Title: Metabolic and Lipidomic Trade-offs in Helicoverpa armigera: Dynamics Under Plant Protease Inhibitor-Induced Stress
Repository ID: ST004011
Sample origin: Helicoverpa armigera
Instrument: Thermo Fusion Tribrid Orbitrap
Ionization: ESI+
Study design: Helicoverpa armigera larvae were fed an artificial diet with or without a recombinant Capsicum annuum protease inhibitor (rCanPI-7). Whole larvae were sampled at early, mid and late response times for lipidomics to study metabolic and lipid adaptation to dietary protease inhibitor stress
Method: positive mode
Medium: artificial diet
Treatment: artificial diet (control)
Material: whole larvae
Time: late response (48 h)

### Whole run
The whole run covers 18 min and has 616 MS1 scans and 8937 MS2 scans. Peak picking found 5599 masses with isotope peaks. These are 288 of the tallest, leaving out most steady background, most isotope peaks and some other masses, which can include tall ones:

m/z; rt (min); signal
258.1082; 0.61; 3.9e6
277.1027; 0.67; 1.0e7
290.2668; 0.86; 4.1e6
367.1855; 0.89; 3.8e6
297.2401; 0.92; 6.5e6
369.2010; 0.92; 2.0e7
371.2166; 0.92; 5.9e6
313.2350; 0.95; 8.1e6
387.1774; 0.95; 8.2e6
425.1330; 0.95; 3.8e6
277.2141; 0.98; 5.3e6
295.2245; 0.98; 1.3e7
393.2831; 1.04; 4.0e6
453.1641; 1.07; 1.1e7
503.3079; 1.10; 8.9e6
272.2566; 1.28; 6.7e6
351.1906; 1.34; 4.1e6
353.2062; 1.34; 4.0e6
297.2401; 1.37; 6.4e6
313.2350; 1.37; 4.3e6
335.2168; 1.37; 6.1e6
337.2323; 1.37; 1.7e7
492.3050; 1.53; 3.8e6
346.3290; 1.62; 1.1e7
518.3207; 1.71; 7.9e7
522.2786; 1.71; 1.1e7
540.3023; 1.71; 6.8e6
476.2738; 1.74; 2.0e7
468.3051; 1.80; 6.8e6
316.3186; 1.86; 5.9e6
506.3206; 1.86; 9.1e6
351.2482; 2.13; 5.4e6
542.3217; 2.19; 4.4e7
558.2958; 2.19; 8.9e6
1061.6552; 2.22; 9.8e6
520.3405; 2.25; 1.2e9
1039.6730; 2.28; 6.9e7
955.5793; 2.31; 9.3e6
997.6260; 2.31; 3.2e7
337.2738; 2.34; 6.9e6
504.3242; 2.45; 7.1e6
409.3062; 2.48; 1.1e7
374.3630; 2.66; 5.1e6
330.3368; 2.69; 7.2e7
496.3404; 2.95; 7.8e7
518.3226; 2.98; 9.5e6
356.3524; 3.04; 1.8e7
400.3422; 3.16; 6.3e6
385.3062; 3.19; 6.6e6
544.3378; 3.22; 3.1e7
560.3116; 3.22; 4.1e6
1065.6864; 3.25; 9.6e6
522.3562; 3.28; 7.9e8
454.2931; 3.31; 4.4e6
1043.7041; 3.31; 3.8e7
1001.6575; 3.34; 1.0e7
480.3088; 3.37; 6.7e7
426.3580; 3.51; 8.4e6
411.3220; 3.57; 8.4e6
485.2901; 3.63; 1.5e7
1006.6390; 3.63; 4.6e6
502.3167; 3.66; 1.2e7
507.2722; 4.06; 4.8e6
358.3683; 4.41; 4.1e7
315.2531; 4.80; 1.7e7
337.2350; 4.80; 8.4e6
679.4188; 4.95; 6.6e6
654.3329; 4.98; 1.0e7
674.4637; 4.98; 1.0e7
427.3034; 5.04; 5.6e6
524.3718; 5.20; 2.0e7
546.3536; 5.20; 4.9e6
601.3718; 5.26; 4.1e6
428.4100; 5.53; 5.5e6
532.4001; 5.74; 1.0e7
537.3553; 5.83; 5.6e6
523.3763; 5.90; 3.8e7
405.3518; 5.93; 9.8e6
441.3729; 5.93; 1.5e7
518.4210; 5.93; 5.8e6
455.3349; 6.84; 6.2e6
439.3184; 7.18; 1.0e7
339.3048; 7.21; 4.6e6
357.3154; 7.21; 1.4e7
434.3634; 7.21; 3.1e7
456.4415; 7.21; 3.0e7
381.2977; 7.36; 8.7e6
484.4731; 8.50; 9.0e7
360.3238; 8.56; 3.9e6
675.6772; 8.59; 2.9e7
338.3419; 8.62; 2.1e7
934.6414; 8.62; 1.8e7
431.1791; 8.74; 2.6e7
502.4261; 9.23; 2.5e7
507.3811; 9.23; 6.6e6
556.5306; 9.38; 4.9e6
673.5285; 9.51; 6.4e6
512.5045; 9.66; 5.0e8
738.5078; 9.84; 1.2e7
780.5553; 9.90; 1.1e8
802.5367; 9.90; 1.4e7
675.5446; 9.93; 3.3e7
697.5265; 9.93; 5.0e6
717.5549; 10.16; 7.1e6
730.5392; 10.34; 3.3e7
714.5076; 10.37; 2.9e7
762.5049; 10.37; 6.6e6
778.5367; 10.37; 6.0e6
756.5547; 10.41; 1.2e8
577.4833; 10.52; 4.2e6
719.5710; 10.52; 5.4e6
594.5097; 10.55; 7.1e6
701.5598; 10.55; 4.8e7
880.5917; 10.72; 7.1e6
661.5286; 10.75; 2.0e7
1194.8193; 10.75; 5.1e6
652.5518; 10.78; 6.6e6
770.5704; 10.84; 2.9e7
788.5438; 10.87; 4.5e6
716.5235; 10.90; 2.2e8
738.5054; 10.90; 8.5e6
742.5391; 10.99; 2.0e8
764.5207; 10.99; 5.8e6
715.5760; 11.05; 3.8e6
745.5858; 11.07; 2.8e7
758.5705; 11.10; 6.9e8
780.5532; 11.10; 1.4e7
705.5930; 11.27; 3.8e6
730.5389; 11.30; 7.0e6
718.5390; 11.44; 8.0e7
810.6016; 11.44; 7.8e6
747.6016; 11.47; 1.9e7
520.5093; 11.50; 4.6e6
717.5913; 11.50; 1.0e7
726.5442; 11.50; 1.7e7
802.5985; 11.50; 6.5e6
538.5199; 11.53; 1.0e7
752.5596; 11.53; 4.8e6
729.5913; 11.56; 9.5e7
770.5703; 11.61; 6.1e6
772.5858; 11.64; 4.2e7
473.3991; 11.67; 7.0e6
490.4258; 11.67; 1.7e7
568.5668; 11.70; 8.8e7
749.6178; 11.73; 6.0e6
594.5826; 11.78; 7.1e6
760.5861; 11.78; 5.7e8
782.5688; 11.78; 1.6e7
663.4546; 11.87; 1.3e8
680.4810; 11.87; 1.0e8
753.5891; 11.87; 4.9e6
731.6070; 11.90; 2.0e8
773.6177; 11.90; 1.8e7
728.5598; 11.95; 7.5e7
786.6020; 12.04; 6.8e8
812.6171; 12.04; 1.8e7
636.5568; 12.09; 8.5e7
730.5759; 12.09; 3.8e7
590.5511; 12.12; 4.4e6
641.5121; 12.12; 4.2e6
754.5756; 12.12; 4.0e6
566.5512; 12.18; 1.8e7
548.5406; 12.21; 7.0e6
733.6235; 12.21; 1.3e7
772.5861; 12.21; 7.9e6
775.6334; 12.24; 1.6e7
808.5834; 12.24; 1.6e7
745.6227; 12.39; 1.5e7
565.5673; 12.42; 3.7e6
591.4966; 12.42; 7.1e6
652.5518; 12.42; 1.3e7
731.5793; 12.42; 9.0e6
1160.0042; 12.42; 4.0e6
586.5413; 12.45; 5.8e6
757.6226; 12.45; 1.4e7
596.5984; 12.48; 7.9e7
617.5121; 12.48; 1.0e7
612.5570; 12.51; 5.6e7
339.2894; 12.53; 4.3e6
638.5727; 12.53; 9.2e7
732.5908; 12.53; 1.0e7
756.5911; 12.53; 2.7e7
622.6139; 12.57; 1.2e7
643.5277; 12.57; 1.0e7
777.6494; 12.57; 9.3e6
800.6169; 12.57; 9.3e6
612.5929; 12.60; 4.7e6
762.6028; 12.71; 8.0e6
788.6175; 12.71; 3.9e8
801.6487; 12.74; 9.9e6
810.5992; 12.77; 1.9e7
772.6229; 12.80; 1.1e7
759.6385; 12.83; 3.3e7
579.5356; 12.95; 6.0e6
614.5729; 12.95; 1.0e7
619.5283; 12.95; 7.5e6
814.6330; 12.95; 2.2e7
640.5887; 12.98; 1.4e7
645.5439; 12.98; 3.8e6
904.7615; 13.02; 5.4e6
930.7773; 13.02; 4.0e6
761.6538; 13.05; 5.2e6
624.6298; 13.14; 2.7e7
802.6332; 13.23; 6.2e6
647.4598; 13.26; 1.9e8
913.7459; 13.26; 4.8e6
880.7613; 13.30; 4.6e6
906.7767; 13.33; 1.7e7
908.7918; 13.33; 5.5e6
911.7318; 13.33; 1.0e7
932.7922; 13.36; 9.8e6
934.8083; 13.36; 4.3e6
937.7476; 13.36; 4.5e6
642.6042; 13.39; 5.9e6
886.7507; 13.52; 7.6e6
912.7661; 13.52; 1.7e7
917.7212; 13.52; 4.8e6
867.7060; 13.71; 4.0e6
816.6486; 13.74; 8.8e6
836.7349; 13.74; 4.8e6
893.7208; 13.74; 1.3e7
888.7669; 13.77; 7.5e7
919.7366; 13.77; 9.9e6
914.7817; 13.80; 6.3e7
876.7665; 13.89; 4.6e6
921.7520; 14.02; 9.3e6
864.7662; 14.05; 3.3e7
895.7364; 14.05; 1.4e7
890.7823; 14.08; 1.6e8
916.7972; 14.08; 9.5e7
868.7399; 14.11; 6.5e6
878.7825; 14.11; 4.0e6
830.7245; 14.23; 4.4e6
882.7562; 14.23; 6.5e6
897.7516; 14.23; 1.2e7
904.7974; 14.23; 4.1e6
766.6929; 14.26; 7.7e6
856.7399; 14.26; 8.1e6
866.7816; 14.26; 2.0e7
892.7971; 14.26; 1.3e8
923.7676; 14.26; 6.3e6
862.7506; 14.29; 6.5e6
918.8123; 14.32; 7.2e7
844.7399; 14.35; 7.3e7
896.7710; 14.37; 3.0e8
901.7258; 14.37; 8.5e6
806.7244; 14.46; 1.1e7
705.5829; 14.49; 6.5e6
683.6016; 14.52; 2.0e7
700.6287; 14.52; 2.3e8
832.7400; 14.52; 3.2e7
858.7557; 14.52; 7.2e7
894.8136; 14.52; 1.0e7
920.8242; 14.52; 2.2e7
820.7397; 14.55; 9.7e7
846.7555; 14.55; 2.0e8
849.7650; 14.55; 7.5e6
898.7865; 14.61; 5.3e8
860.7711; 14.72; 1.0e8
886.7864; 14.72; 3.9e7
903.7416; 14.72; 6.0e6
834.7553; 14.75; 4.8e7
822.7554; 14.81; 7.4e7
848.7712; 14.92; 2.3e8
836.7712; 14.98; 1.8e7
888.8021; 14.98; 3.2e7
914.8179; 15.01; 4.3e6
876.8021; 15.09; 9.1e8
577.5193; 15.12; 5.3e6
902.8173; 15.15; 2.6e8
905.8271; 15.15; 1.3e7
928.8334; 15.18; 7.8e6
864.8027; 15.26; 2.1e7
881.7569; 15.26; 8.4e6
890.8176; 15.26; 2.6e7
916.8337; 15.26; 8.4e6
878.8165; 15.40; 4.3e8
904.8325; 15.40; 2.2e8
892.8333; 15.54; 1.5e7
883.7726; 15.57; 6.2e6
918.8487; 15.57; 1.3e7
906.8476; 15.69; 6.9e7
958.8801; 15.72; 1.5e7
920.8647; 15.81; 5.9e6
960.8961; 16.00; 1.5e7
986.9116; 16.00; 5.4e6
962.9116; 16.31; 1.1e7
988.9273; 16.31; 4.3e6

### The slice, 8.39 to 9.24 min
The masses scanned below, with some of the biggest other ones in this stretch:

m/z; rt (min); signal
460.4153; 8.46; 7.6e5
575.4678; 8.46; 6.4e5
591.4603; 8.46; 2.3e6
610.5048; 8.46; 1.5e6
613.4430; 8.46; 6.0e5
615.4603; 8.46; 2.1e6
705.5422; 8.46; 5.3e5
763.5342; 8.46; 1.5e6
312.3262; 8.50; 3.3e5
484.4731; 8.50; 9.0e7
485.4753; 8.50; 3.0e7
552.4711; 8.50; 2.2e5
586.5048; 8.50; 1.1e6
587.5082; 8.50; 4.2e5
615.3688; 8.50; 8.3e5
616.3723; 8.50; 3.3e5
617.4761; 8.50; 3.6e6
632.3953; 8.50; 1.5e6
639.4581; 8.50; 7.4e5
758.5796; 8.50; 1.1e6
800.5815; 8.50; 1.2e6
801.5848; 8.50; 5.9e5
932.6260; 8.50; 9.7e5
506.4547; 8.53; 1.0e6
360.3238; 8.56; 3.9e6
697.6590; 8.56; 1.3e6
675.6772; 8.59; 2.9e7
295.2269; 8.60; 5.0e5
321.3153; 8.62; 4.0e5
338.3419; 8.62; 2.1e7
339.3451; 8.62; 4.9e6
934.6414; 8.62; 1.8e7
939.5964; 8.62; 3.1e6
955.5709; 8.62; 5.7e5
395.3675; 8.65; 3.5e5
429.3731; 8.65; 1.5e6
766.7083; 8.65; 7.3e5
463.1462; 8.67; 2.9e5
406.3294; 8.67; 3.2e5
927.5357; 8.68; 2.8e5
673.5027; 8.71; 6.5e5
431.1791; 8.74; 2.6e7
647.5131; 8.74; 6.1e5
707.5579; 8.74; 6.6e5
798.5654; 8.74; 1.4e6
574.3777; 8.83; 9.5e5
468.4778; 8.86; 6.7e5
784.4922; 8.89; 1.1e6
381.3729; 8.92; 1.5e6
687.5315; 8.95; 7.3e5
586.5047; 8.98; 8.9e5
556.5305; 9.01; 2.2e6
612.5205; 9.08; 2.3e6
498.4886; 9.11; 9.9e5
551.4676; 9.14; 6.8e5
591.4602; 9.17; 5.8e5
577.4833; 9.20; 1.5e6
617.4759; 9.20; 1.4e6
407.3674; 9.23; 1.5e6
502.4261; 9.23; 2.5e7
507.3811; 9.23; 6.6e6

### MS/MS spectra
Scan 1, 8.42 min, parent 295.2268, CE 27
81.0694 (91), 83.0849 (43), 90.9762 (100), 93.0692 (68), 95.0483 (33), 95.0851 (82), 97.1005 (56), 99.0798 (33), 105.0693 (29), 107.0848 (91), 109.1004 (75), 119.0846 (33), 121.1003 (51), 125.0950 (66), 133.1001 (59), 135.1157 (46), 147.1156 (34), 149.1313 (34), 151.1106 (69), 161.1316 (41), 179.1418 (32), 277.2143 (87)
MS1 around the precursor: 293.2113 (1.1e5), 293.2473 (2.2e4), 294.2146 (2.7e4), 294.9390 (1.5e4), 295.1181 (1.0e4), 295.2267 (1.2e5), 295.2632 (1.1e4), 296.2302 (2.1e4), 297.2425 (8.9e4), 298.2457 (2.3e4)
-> Composition C18H31O3+; not identified further.
Peak formulas, by exact mass: 277.2143 = C18H29O2+ (H2O lost); 179.1418 = C12H19O+; 161.1316 = C12H17+; 151.1106 = C10H15O+; 149.1313 = C11H17+; 147.1156 = C11H15+; 135.1157 = C10H15+; 133.1001 = C10H13+; 125.0950 = C8H13O+; 121.1003 = C9H13+; 119.0846 = C9H11+; 109.1004 = C8H13+; 107.0848 = C8H11+; 105.0693 = C8H9+; 99.0798 = C6H11O+; 97.1005 = C7H13+; 95.0851 = C7H11+; 95.0483 = C6H7O+; 93.0692 = C7H9+; 83.0849 = C6H11+; 81.0694 = C6H9+

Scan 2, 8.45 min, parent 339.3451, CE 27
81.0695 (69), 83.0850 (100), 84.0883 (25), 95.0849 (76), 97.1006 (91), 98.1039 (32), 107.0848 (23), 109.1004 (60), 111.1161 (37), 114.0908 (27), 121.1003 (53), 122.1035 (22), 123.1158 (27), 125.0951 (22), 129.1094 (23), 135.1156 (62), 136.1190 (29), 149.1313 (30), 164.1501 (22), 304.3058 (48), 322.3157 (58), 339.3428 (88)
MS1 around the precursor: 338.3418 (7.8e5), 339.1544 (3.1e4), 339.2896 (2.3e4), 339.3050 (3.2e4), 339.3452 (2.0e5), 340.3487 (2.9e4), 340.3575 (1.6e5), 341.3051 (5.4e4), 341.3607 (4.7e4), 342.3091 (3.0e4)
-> A weak lead: FA 22:1 amide, C22H43NO, [M+H]+. The selected precursor is its M+1 isotope peak.

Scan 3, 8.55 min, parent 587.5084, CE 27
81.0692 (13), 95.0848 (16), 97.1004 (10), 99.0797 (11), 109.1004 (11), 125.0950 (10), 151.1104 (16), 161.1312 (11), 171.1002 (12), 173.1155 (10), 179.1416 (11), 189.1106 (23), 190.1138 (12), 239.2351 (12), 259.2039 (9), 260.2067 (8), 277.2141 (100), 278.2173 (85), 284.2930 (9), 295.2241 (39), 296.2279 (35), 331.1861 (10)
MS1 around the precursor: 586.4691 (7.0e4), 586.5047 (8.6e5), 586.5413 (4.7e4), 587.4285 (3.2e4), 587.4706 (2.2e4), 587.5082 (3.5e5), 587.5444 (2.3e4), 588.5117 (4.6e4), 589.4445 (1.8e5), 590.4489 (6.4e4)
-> Likely formula C34H64O6 ([M+NH4]+, ion C34H68NO6+). The selected precursor is its M+1 isotope peak.

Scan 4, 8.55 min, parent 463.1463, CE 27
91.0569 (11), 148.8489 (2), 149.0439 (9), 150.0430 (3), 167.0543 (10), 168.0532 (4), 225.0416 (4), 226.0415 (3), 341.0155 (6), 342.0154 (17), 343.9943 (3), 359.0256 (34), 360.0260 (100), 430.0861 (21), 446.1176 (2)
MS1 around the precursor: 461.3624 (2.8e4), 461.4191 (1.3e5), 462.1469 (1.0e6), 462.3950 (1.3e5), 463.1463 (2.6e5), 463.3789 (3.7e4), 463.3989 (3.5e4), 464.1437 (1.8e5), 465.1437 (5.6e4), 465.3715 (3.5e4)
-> Likely siloxane background ion.

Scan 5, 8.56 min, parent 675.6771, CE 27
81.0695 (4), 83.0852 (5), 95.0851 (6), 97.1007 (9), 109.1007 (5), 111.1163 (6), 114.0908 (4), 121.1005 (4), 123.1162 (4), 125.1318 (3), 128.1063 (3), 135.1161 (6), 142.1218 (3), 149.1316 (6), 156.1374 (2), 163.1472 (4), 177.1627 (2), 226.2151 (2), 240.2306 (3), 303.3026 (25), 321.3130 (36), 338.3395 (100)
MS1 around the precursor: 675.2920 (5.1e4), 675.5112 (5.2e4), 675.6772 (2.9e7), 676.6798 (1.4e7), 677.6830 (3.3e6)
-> Composition C44H87N2O2+; not identified further.
Peak formulas, by exact mass: 338.3395 = C22H44NO+; 321.3130 = C22H41O+; 303.3026 = C22H39+; 149.1316 = C11H17+; 135.1161 = C10H15+; 111.1163 = C8H15+; 109.1007 = C8H13+; 97.1007 = C7H13+; 95.0851 = C7H11+; 83.0852 = C6H11+

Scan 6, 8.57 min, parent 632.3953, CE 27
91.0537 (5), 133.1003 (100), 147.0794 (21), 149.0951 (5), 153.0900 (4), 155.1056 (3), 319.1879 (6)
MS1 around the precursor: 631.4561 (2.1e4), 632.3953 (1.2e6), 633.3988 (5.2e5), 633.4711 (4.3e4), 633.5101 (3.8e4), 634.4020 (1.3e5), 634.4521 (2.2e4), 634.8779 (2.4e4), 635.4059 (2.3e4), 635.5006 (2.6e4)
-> Ranked ion formulas (unconfirmed): C39H54NO6+, score 0.82. Assuming C39H54NO6+: assigned ions: 319.1879 C19H27O4+, 153.0900 C9H13O2+, 149.0951 C10H13O+, 147.0794 C10H11O+, 133.1003 C10H13+, 91.0537 C7H7+. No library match.

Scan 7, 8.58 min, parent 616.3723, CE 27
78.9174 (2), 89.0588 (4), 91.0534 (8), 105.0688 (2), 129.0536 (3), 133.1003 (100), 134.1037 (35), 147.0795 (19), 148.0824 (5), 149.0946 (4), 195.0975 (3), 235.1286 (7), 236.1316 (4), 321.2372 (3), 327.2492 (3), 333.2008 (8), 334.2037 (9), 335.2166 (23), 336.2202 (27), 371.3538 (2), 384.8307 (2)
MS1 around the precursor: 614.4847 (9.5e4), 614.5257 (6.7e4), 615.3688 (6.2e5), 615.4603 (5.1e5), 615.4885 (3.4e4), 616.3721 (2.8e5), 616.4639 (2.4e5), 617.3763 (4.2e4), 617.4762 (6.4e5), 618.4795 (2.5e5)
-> Small ions: 133.1003 C10H13+, 91.0534 C7H7+. No confident formula. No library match.

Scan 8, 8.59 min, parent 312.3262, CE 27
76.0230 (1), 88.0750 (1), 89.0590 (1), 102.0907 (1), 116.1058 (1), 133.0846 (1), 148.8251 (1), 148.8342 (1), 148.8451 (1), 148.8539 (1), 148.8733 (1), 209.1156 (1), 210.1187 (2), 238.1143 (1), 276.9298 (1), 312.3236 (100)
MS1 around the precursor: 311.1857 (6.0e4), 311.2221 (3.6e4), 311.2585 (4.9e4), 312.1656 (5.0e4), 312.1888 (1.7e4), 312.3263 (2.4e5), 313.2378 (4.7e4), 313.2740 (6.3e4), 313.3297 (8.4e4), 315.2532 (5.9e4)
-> Tentative composition C20H42NO+. The call may need more than this one scan.

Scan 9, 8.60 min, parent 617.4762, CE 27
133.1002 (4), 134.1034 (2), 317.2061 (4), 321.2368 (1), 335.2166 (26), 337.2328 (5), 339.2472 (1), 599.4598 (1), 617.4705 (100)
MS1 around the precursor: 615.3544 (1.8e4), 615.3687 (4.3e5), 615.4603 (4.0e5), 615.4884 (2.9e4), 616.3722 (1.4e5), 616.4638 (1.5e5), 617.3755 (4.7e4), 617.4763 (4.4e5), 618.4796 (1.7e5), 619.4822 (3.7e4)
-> Likely formula C36H66O6 ([M+Na]+, ion C36H66NaO6+). Another ion of the same compound would help confirm this.
Peak formulas, by exact mass: 617.4705 = C36H66NaO6+ precursor; 337.2328 = C18H34NaO4+; 335.2166 = C18H32NaO4+; 317.2061 = C18H30NaO3+; 133.1002 = C10H13+

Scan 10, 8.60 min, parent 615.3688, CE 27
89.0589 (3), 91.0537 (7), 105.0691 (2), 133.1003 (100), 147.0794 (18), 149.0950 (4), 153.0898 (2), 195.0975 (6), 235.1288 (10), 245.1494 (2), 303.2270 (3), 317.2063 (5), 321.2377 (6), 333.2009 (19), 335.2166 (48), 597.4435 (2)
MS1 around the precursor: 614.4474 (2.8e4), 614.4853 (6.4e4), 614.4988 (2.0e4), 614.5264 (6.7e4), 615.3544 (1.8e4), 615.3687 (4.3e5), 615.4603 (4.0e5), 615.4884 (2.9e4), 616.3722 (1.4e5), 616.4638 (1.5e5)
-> Small ions: 133.1003 C10H13+, 91.0537 C7H7+. No confident formula. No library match. The spectrum may be mixed.

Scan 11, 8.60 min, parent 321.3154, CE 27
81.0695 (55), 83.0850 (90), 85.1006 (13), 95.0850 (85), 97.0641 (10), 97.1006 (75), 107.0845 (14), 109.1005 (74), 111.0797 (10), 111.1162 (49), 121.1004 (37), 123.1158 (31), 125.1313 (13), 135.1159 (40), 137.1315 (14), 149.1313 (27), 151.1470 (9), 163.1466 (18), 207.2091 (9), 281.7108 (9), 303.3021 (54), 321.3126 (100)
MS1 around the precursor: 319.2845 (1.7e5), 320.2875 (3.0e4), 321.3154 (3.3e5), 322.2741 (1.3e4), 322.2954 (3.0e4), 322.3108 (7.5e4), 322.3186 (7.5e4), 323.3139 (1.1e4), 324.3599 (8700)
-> Composition C22H41O+; not identified further. Possibly formed in the source.
Peak formulas, by exact mass: 321.3126 = C22H41O+ precursor; 303.3021 = C22H39+ (H2O lost); 207.2091 = C15H27+; 163.1466 = C12H19+; 151.1470 = C11H19+; 149.1313 = C11H17+; 137.1315 = C10H17+; 135.1159 = C10H15+; 125.1313 = C9H17+; 123.1158 = C9H15+; 121.1004 = C9H13+; 111.1162 = C8H15+; 111.0797 = C7H11O+; 109.1005 = C8H13+; 107.0845 = C8H11+; 97.1006 = C7H13+; 97.0641 = C6H9O+; 95.0850 = C7H11+; 85.1006 = C6H13+; 83.0850 = C6H11+; 81.0695 = C6H9+

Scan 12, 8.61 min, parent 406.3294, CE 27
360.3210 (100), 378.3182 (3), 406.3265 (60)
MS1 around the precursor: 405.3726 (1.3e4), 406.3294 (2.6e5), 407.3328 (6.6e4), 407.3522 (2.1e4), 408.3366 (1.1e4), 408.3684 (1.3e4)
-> Tentative composition C23H45NNaO3+.
Structure candidates for C23H45NO3 [M+Na]+, most likely first: Serinolamide A, CCCCCCCCCCCCCC=CCCC(=O)N(C)C(CO)COC (26%); 11-(dodecanoylamino)undecanoic acid, CCCCCCCCCCCC(=O)NCCCCCCCCCCC(=O)O (3%); something else (71%)
Peak formulas, by exact mass: 406.3265 = C23H45NNaO3+ precursor; 360.3210 = C22H43NNaO+ (CH2O2 lost)

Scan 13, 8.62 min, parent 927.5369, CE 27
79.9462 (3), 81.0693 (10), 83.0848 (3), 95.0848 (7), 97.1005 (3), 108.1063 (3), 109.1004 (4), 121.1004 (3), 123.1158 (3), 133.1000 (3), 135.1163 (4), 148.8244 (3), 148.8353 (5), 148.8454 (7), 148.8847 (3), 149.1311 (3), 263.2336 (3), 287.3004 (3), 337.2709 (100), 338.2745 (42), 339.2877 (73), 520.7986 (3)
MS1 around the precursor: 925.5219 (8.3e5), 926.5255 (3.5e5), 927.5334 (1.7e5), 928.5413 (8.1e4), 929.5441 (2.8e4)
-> Tentative composition C45H85O15P2+. This scan alone may not settle the call.
Peak formulas, by exact mass: 339.2877 = C21H39O3+; 337.2709 = C21H37O3+; 95.0848 = C7H11+; 81.0693 = C6H9+

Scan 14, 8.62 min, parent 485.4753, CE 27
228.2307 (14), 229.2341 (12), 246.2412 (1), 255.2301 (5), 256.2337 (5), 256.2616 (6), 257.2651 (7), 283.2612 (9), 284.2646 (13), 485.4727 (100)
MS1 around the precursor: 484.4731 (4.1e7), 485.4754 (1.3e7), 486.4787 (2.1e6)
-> Tentative composition C30H62NO3+. The selected precursor is its M+1 isotope peak.

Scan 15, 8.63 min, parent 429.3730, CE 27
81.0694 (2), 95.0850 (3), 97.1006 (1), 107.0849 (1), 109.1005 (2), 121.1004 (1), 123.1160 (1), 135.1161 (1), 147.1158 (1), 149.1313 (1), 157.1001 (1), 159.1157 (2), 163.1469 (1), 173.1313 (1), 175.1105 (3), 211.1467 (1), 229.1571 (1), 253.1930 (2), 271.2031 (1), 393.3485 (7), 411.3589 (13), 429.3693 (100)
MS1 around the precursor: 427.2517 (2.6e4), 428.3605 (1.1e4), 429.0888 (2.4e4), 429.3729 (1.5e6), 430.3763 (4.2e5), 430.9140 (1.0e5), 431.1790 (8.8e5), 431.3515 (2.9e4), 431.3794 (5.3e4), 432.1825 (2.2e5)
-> Composition C29H49O2+; not identified further. Likely class: Steroids and steroid derivatives.
Peak formulas, by exact mass: 429.3693 = C29H49O2+ precursor; 411.3589 = C29H47O+ (H2O lost); 393.3485 = C29H45+ (2 H2O lost); 271.2031 = C19H27O+; 229.1571 = C16H21O+; 211.1467 = C16H19+; 175.1105 = C12H15O+; 173.1313 = C13H17+; 163.1469 = C12H19+; 159.1157 = C12H15+; 157.1001 = C12H13+; 149.1313 = C11H17+; 147.1158 = C11H15+; 135.1161 = C10H15+; 123.1160 = C9H15+; 121.1004 = C9H13+; 109.1005 = C8H13+; 107.0849 = C8H11+; 97.1006 = C7H13+; 95.0850 = C7H11+; 81.0694 = C6H9+

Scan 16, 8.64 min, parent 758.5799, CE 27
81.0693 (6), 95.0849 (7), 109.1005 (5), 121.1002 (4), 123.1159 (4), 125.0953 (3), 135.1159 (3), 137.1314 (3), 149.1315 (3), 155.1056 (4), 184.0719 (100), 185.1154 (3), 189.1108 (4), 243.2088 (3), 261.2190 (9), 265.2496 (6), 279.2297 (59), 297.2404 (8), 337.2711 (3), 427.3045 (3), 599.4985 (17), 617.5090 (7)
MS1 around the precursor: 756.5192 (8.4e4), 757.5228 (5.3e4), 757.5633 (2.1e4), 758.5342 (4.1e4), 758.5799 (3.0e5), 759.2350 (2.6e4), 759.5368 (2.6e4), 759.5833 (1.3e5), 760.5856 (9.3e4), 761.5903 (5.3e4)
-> Small ions: 109.1005 C8H13+, 95.0849 C7H11+, 81.0693 C6H9+. No confident formula. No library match.

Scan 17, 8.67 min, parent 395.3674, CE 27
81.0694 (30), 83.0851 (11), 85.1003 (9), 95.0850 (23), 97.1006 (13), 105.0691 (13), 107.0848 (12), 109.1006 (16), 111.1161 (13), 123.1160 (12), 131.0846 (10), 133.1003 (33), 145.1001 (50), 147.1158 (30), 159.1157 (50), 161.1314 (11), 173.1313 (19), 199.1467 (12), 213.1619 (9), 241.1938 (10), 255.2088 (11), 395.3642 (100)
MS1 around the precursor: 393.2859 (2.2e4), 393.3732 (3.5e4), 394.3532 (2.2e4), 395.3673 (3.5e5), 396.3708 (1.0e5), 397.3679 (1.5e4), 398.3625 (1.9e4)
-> Tentative composition C29H47+. Likely class: Steroids and steroid derivatives.
Peak formulas, by exact mass: 395.3642 = C29H47+ precursor; 255.2088 = C19H27+; 241.1938 = C18H25+; 213.1619 = C16H21+; 199.1467 = C15H19+; 173.1313 = C13H17+; 161.1314 = C12H17+; 159.1157 = C12H15+; 147.1158 = C11H15+; 145.1001 = C11H13+; 133.1003 = C10H13+; 131.0846 = C10H11+; 123.1160 = C9H15+; 111.1161 = C8H15+; 109.1006 = C8H13+; 107.0848 = C8H11+; 105.0691 = C8H9+; 97.1006 = C7H13+; 95.0850 = C7H11+; 85.1003 = C6H13+; 83.0851 = C6H11+; 81.0694 = C6H9+

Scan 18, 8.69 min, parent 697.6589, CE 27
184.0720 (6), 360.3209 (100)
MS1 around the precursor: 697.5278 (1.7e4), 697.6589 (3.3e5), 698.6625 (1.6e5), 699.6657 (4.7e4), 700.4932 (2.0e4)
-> Composition C44H86N2NaO2+; not identified further.
Peak formulas, by exact mass: 360.3209 = C22H43NNaO+

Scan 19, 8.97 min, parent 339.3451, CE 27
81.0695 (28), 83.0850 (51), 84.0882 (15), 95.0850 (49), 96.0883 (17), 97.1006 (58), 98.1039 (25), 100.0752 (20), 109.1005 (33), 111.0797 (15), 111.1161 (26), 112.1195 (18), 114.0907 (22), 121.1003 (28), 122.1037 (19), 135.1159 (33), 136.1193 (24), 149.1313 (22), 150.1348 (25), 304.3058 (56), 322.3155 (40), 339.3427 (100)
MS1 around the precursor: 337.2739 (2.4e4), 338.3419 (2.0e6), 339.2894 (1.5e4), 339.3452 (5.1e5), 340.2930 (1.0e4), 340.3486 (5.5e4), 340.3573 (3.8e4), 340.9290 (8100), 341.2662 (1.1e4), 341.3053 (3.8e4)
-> A weak lead: FA 22:1 amide, C22H43NO, [M+H]+. The selected precursor is its M+1 isotope peak.

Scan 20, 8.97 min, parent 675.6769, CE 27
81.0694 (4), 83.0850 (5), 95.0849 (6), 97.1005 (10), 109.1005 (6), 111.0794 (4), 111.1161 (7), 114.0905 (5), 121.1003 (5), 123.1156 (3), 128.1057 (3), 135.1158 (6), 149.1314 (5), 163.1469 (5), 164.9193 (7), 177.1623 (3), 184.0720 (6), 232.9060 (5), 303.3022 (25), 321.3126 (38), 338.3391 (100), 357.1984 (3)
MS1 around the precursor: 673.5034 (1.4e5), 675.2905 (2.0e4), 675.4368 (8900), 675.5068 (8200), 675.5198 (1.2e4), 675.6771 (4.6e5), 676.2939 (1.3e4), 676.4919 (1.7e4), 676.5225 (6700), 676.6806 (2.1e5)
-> Tentative composition C44H87N2O2+.
Peak formulas, by exact mass: 338.3391 = C22H44NO+; 321.3126 = C22H41O+; 303.3022 = C22H39+; 163.1469 = C12H19+; 149.1314 = C11H17+; 135.1158 = C10H15+; 121.1003 = C9H13+; 114.0905 = C6H12NO+; 111.1161 = C8H15+; 109.1005 = C8H13+; 97.1005 = C7H13+; 95.0849 = C7H11+; 83.0850 = C6H11+; 81.0694 = C6H9+

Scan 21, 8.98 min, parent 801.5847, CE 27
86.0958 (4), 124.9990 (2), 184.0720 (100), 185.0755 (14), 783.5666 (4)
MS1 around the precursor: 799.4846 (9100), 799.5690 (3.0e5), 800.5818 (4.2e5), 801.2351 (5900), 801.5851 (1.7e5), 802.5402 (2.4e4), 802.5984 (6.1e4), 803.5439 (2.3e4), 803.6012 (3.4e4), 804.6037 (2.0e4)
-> Likely the lipid PC 36:3;O (C44H82NO9P, [M+H]+). The selected precursor is its M+1 isotope peak.

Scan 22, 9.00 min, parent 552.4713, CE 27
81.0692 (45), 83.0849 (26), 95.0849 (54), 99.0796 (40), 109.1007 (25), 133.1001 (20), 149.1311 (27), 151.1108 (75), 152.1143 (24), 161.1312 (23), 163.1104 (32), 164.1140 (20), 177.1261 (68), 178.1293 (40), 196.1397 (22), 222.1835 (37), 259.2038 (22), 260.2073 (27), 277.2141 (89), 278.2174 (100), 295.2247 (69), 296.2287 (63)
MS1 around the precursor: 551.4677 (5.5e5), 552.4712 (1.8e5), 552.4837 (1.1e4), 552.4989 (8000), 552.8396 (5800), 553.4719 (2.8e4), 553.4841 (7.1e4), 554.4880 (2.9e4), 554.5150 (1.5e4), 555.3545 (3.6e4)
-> Tentative composition C34H63O5+. The selected precursor is its M+1 isotope peak.

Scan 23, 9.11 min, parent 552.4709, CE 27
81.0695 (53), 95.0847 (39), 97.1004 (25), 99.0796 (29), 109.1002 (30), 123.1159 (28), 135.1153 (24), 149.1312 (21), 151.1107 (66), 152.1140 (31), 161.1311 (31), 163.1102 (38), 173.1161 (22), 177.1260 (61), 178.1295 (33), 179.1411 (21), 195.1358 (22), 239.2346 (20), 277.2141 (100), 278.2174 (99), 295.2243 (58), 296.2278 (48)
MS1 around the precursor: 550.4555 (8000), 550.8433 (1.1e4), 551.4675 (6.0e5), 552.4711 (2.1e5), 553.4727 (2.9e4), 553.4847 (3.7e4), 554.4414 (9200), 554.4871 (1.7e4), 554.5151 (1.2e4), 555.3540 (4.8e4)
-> Tentative composition C34H63O5+. The selected precursor is its M+1 isotope peak.

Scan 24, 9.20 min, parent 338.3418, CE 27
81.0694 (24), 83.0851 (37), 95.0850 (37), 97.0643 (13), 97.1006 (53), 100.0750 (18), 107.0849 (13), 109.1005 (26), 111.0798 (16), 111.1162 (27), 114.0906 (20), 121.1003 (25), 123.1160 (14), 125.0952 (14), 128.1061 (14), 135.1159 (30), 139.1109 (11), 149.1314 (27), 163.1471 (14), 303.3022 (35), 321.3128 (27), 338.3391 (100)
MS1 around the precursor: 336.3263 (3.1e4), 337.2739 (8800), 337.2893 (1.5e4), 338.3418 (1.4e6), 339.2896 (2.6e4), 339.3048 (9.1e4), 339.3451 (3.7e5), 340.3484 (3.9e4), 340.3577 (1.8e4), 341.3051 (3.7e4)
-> Composition C22H44NO+; not identified further. Likely class: Fatty Acyls.
Peak formulas, by exact mass: 338.3391 = C22H44NO+ precursor; 321.3128 = C22H41O+ (NH3 lost); 303.3022 = C22H39+ (H2O + NH3 lost); 163.1471 = C12H19+; 149.1314 = C11H17+; 139.1109 = C9H15O+; 135.1159 = C10H15+; 128.1061 = C7H14NO+; 125.0952 = C8H13O+; 123.1160 = C9H15+; 121.1003 = C9H13+; 114.0906 = C6H12NO+; 111.1162 = C8H15+; 111.0798 = C7H11O+; 109.1005 = C8H13+; 107.0849 = C8H11+; 100.0750 = C5H10NO+; 97.1006 = C7H13+; 97.0643 = C6H9O+; 95.0850 = C7H11+; 83.0851 = C6H11+; 81.0694 = C6H9+

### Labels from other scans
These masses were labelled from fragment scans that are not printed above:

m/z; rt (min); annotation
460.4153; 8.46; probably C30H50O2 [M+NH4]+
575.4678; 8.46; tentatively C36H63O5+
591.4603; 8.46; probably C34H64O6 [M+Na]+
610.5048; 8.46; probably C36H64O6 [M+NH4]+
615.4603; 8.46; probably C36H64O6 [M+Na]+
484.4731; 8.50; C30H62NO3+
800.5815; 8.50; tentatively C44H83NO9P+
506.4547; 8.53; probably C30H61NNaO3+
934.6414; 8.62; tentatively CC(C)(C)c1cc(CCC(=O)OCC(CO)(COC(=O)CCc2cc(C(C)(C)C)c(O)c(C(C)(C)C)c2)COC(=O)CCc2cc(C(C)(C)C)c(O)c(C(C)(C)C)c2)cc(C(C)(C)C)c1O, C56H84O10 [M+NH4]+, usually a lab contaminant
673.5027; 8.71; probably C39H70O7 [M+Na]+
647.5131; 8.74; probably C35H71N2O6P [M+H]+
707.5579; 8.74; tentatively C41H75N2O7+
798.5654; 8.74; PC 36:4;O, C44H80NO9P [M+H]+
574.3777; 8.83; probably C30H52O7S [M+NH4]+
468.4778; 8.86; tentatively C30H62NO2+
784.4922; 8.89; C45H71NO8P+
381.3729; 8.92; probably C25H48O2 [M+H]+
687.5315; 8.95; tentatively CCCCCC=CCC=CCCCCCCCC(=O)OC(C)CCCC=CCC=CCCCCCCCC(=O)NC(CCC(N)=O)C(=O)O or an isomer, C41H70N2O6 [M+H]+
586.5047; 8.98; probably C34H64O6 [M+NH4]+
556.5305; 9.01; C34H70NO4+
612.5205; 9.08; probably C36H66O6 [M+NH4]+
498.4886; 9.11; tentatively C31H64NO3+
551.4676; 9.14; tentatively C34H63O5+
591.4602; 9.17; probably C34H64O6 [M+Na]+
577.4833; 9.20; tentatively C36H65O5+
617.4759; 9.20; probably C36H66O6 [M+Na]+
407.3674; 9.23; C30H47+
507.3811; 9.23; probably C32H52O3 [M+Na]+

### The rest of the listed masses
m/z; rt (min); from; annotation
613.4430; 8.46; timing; probably [M+2Na-H]+ of the molecule that gives 591.4603 (C34H64O6)
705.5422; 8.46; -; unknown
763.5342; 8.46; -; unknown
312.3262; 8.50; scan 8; tentatively C20H42NO+
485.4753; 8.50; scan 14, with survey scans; probably an isotope peak of 484.4731
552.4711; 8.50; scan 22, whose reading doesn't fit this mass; unknown
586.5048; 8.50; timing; probably [M+NH4]+ of the molecule that gives 591.4603 (C34H64O6)
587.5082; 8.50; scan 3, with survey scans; probably an isotope peak of 586.5048
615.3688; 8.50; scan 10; unknown
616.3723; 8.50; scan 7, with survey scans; probably an isotope peak of 615.3688
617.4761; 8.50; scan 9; probably C36H66O6 [M+Na]+
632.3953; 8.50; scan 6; unknown
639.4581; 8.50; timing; probably [M+2Na-H]+ of the molecule that gives 617.4761 (C36H66O6)
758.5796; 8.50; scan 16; unknown
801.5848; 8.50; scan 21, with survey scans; probably an isotope peak of 800.5815
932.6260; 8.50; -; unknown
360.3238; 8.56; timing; probably [M+Na]+ of the molecule that gives 338.3419 (C22H43NO)
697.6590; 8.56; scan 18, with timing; probably [2M+Na]+ of the molecule that gives 338.3419 (C22H43NO)
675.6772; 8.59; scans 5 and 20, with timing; probably [2M+H]+ of the molecule that gives 338.3419 (C22H43NO)
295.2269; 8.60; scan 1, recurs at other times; C18H31O3+ (perhaps background, or a peak's tail)
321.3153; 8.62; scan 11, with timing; probably [M+H-NH3]+ of the molecule that gives 338.3419 (C22H43NO)
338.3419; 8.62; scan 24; C22H44NO+, which with 360.3238, 675.6772, 697.6590 and 321.3153 fits [M+H]+ of C22H43NO
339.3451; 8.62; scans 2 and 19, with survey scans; probably an isotope peak of 338.3419
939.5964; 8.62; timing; probably [M+Na]+ of the molecule that gives 934.6414 (C56H84O10), usually a lab contaminant
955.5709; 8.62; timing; probably [M+K]+ of the molecule that gives 934.6414 (C56H84O10), usually a lab contaminant
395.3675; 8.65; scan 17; tentatively C29H47+
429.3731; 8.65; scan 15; C29H49O2+
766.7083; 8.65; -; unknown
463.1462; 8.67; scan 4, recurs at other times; probably a siloxane background ion (perhaps background, or a peak's tail)
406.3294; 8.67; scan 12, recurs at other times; tentatively C23H45NNaO3+ (perhaps background, or a peak's tail)
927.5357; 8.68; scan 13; tentatively C45H85O15P2+
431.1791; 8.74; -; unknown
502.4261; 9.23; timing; probably [M+NH4]+ of the molecule that gives 507.3811 (C32H52O3)

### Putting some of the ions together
- At 8.46 min, 3 masses probably come from one molecule, C34H64O6: 591.4603 [M+Na]+, 586.5048 [M+NH4]+ and 613.4430 [M+2Na-H]+.
- At 8.50 min, 2 masses probably come from one molecule, C36H66O6: 617.4761 [M+Na]+ and 639.4581 [M+2Na-H]+.
- At 8.62 min, 3 masses probably come from one molecule, tentatively CC(C)(C)c1cc(CCC(=O)OCC(CO)(COC(=O)CCc2cc(C(C)(C)C)c(O)c(C(C)(C)C)c2)COC(=O)CCc2cc(C(C)(C)C)c(O)c(C(C)(C)C)c2)cc(C(C)(C)C)c1O (C56H84O10), usually a lab contaminant: 934.6414 [M+NH4]+, 939.5964 [M+Na]+ and 955.5709 [M+K]+.
- At 8.62 min, 5 masses probably come from one molecule, C22H43NO: 338.3419 [M+H]+, 360.3238 [M+Na]+, 675.6772 [2M+H]+, 697.6590 [2M+Na]+ and 321.3153 [M+H-NH3]+.
- At 9.23 min, 2 masses probably come from one molecule, C32H52O3: 507.3811 [M+Na]+ and 502.4261 [M+NH4]+.